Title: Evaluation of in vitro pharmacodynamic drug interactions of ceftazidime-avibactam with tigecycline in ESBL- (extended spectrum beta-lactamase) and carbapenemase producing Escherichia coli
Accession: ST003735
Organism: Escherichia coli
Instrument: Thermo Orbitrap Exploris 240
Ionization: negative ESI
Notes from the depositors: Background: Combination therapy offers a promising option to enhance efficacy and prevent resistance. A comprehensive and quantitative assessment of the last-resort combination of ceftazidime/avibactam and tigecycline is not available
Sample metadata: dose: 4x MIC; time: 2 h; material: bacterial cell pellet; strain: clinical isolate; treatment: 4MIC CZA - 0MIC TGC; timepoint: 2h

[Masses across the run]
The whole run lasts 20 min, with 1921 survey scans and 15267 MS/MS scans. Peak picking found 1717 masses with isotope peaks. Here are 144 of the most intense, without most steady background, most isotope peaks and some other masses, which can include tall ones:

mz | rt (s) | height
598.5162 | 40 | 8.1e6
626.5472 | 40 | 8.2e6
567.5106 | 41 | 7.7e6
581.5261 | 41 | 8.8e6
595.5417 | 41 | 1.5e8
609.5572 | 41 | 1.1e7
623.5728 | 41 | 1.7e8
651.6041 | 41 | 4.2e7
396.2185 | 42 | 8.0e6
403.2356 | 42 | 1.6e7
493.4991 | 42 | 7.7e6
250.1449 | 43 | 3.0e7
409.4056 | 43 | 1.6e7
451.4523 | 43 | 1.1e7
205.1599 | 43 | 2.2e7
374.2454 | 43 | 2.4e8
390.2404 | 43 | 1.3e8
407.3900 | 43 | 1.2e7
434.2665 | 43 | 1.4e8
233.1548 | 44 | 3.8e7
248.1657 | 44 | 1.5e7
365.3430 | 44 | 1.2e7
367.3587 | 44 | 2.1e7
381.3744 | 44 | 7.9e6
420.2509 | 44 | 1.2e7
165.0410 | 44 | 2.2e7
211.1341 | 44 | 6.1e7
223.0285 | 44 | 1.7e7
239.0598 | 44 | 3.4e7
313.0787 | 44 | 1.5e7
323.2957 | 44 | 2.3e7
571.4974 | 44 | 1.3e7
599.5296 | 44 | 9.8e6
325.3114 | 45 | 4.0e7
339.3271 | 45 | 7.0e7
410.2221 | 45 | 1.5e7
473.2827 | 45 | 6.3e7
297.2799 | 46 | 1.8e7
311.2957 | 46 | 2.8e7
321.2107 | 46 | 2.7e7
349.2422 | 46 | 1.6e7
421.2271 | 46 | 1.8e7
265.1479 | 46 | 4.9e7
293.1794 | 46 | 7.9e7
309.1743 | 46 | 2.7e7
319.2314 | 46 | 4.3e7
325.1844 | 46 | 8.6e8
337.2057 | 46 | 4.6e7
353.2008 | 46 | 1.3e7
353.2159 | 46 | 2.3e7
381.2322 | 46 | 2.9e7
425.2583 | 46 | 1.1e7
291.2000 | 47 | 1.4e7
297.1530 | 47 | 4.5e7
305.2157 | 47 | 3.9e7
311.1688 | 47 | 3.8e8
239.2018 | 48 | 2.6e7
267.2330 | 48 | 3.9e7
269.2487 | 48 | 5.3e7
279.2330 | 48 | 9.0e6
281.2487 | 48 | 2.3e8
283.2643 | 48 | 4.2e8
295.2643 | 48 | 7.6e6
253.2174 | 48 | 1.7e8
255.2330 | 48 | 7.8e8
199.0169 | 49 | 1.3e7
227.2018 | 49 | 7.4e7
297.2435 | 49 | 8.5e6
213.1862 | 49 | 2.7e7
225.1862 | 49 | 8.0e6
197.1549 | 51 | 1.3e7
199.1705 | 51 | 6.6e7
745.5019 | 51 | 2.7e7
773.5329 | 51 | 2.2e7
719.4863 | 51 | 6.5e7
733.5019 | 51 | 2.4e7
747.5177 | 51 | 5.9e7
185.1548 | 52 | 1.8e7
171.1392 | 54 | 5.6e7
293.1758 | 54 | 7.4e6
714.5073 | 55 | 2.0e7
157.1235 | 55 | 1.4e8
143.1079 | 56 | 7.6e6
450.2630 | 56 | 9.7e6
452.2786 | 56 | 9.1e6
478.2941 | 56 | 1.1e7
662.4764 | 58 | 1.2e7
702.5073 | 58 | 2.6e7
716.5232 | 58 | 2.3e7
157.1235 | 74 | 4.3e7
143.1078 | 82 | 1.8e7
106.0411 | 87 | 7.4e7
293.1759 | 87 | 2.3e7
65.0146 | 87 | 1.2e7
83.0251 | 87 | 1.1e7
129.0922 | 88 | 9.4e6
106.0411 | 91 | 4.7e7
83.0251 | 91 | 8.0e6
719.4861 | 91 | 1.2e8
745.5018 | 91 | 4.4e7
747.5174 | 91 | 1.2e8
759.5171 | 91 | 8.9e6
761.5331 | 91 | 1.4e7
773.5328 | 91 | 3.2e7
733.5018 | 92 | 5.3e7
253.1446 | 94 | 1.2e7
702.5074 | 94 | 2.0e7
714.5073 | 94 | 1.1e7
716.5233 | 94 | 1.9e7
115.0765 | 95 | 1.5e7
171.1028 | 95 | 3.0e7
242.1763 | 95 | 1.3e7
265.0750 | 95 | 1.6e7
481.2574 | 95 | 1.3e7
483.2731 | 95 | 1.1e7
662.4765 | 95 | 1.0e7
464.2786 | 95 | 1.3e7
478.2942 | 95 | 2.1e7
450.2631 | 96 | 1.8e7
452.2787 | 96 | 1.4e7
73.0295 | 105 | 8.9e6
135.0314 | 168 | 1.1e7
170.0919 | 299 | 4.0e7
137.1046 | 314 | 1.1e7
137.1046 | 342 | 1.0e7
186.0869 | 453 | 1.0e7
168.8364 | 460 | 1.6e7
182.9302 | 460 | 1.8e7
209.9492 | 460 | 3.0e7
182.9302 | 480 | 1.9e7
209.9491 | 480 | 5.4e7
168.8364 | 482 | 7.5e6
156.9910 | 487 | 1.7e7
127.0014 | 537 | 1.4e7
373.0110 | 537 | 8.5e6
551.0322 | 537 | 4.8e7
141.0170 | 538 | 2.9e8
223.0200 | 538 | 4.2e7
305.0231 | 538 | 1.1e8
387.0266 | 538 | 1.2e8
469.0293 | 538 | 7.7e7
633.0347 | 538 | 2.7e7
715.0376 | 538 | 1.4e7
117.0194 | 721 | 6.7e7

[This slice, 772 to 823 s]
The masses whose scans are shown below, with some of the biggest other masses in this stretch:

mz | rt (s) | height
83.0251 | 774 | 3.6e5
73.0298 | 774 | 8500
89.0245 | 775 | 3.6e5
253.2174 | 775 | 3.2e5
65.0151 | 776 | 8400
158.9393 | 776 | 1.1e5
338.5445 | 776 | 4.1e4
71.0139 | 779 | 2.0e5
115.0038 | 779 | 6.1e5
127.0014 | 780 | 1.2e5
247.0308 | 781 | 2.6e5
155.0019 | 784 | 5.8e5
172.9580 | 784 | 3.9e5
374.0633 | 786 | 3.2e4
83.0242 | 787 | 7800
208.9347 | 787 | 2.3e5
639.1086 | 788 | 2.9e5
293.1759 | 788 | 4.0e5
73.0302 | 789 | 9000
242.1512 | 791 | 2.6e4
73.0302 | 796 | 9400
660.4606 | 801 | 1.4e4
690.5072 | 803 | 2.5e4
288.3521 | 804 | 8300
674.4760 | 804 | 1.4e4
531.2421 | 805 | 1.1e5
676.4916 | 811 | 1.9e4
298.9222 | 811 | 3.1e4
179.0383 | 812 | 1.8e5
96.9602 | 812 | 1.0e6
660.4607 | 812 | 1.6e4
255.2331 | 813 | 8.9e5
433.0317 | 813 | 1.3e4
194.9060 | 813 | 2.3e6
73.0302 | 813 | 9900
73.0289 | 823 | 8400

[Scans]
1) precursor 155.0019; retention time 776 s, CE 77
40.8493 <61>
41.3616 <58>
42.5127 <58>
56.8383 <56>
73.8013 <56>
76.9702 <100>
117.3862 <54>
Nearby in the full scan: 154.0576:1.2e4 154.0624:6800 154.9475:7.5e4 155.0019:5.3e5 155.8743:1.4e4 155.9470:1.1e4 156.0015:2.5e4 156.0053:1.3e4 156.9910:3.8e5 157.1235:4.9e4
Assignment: Ion formula C3H7O5S-; adduct and structure open. A better scan would help confirm this.

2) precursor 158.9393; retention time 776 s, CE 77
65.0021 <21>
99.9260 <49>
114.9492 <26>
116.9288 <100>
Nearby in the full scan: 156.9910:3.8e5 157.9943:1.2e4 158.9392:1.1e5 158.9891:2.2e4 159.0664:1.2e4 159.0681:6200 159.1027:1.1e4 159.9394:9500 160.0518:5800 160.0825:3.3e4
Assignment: Reads as metal adduct ion.

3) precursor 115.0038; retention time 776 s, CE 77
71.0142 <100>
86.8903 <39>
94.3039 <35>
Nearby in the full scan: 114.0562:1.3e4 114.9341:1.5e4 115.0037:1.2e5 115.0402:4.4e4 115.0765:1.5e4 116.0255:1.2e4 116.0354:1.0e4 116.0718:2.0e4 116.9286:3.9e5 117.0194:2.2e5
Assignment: Likely formula C4H4O4 ([M-H]-, ion C4H3O4-). A better scan would help confirm this.
Structure candidates for C4H4O4 [M-H]-, most likely first:
- Fumaric acid, O=C(O)C=CC(=O)O: 18%
- 3-hydroxy-4-oxobut-2-enoic acid, O=CC(O)=CC(=O)O: 5%
- other: 77%
Peak formulas, by exact mass:
- 71.0142 C3H3O2-

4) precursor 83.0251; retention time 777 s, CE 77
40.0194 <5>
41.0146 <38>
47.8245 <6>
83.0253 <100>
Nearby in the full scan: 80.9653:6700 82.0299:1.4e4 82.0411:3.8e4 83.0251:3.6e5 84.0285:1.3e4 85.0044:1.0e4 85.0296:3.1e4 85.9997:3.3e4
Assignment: Likely formula C3H4N2O ([M-H]-, ion C3H3N2O-).
Structure candidates for C3H4N2O [M-H]-, most likely first:
- N-cyanoacetamide, CC(=O)NC#N: 10%
- Cyanoacetamide, N#CCC(N)=O: 3%
- other: 87%
Peak formulas, by exact mass:
- 83.0253 C3H3N2O- (precursor)
- 40.0194 C2H2N-

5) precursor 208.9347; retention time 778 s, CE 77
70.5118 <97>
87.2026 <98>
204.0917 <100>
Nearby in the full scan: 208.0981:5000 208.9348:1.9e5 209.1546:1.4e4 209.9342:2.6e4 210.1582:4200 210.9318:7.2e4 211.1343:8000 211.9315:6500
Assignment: Ion formula probably C2H6ClO5S2-. Another ion of the same compound would help confirm this. Some main peaks are unassigned, so the spectrum may be mixed.

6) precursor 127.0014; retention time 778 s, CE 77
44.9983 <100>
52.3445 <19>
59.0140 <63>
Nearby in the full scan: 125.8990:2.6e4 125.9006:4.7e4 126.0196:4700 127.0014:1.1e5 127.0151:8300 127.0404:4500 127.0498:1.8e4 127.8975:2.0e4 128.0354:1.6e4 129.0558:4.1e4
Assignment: Reads as salt cluster ion (C3H4O4Na-).

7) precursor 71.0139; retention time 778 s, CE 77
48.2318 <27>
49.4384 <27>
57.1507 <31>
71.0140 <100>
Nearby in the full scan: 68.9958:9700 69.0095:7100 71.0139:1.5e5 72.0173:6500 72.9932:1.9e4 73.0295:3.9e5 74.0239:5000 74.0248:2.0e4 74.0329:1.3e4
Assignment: Ion formula probably C3H3O2-. A better scan would help confirm this.

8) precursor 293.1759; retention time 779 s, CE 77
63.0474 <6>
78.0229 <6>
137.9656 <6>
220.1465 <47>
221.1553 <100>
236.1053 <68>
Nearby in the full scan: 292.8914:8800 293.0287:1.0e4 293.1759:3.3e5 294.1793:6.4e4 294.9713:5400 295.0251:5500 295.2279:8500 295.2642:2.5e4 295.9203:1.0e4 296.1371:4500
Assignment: Ranked ion formulas (unconfirmed): C17H25O4-, score 0.89.

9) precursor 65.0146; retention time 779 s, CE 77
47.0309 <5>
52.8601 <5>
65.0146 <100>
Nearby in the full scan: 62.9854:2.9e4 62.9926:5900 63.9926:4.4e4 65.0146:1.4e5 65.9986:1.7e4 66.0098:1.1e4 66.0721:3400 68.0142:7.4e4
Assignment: Ion formula C3HN2-; adduct and structure open. A better scan would help confirm this.

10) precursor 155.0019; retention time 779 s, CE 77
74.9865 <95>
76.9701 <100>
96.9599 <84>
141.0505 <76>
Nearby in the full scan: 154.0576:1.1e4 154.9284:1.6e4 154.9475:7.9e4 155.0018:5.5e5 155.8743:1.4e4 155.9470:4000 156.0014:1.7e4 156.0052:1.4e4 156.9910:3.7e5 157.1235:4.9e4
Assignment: Ion formula C3H7O5S-; adduct and structure open.
Structure candidates for C3H8O5S [M-H]-, most likely first:
- 2-hydroxypropan-2-yl hydrogen sulfate, CC(C)(O)OS(=O)(=O)O: 15%
- LLQ, O=S(=O)(O)CC(O)CO: 6%
- other: 79%
Peak formulas, by exact mass:
- 96.9599 HO4S-
- 76.9701 CHO2S-

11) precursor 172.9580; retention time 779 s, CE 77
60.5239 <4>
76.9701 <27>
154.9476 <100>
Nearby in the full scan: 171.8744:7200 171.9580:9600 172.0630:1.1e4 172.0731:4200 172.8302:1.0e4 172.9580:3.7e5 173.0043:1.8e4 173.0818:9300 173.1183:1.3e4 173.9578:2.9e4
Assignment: Ion formula probably C2H5O5S2-. A better scan would help confirm this.
Peak formulas, by exact mass:
- 154.9476 C2H3O4S2-
- 76.9701 CHO2S-

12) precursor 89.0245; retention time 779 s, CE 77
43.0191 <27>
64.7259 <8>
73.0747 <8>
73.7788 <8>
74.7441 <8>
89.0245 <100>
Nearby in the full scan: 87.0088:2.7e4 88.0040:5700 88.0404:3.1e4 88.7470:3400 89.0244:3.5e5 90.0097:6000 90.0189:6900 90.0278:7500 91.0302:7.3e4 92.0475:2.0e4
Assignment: Ion formula C3H5O3-; adduct and structure open. A better scan would help confirm this.

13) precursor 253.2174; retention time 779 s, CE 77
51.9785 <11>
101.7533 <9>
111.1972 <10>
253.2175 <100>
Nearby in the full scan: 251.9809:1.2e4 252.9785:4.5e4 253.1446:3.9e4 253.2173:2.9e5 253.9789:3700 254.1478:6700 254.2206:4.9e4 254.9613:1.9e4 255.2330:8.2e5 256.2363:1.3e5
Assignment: Ion formula C16H29O2-; adduct and structure open. A better scan would help confirm this.

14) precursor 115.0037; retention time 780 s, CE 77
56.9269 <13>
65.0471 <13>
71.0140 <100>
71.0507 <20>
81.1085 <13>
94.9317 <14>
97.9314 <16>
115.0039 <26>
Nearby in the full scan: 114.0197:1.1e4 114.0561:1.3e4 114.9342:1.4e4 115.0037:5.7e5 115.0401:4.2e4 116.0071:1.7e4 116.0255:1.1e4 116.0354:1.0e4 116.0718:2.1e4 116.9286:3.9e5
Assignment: Tentatively Fumaric acid, O=C(O)C=CC(=O)O (C4H4O4, [M-H]-). A better scan would help confirm this.
Structure candidates for C4H4O4 [M-H]-, most likely first:
- Fumaric acid, O=C(O)C=CC(=O)O: 62%
- other: 38%
Peak formulas, by exact mass:
- 115.0039 C4H3O4- (precursor)
- 71.0140 C3H3O2-

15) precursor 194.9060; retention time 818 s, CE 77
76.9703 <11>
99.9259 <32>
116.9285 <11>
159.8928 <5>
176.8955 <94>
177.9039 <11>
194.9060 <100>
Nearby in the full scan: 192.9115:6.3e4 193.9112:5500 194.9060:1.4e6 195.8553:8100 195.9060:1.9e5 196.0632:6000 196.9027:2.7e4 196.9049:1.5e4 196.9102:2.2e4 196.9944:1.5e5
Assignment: Reads as inorganic or metal-containing ion.

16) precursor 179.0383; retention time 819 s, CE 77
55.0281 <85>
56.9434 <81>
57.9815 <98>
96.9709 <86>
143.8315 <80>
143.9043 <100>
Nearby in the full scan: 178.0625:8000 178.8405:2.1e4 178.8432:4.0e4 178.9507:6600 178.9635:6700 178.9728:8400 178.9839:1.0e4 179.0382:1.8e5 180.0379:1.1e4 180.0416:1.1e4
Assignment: Reads as inorganic or metal-containing ion.

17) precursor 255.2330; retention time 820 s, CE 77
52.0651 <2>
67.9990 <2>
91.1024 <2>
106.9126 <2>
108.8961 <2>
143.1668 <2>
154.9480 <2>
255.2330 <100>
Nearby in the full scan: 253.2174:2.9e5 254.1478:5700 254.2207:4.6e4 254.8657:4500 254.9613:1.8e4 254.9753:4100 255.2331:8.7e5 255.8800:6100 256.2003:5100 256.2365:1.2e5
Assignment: Ion formula probably C16H31O2-. Possibly formed in the source.

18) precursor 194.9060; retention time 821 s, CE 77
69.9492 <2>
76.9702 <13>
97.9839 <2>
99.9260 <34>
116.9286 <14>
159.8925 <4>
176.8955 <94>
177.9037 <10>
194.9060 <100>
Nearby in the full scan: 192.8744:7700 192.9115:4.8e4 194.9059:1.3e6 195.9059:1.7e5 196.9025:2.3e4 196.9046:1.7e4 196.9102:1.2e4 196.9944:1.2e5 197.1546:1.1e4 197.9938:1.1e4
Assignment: Reads as inorganic or metal-containing ion.

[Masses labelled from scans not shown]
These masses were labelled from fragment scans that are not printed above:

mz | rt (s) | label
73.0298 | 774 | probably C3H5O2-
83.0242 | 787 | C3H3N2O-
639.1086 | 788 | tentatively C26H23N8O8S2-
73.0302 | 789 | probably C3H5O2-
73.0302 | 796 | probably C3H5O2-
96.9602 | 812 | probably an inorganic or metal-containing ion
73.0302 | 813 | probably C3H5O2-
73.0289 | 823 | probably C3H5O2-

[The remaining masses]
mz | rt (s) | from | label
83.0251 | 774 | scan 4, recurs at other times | probably C3H4N2O [M-H]- (perhaps background, or a peak's tail)
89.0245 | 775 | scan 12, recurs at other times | probably C3H5O3- (perhaps background, or a peak's tail)
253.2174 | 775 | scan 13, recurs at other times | probably C16H29O2- (perhaps background, or a peak's tail)
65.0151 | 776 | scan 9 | probably C3HN2-
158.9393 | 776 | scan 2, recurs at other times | probably a metal adduct ion (perhaps background, or a peak's tail)
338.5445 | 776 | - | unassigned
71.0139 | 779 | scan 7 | tentatively C3H3O2-
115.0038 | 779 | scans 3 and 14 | tentatively Fumaric acid, C4H4O4 [M-H]-
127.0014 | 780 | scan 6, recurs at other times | probably a salt cluster ion (perhaps background, or a peak's tail)
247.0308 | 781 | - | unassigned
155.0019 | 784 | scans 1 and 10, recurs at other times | probably C3H7O5S- (perhaps background, or a peak's tail)
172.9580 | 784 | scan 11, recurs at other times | tentatively C2H5O5S2- (perhaps background, or a peak's tail)
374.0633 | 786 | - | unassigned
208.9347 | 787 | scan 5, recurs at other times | tentatively C2H6ClO5S2- (the spectrum may be mixed) (perhaps background, or a peak's tail)
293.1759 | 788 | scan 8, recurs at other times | unassigned (perhaps background, or a peak's tail)
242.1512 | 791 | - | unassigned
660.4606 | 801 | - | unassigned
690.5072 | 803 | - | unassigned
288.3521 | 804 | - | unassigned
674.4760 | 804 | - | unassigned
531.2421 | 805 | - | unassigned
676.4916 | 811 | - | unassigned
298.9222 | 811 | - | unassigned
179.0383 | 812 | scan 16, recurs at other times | probably an inorganic or metal-containing ion (perhaps background, or a peak's tail)
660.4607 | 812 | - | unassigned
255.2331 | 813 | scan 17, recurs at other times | tentatively C16H31O2- (perhaps background, or a peak's tail)
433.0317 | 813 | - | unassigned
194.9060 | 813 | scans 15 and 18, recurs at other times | probably an inorganic or metal-containing ion (perhaps background, or a peak's tail)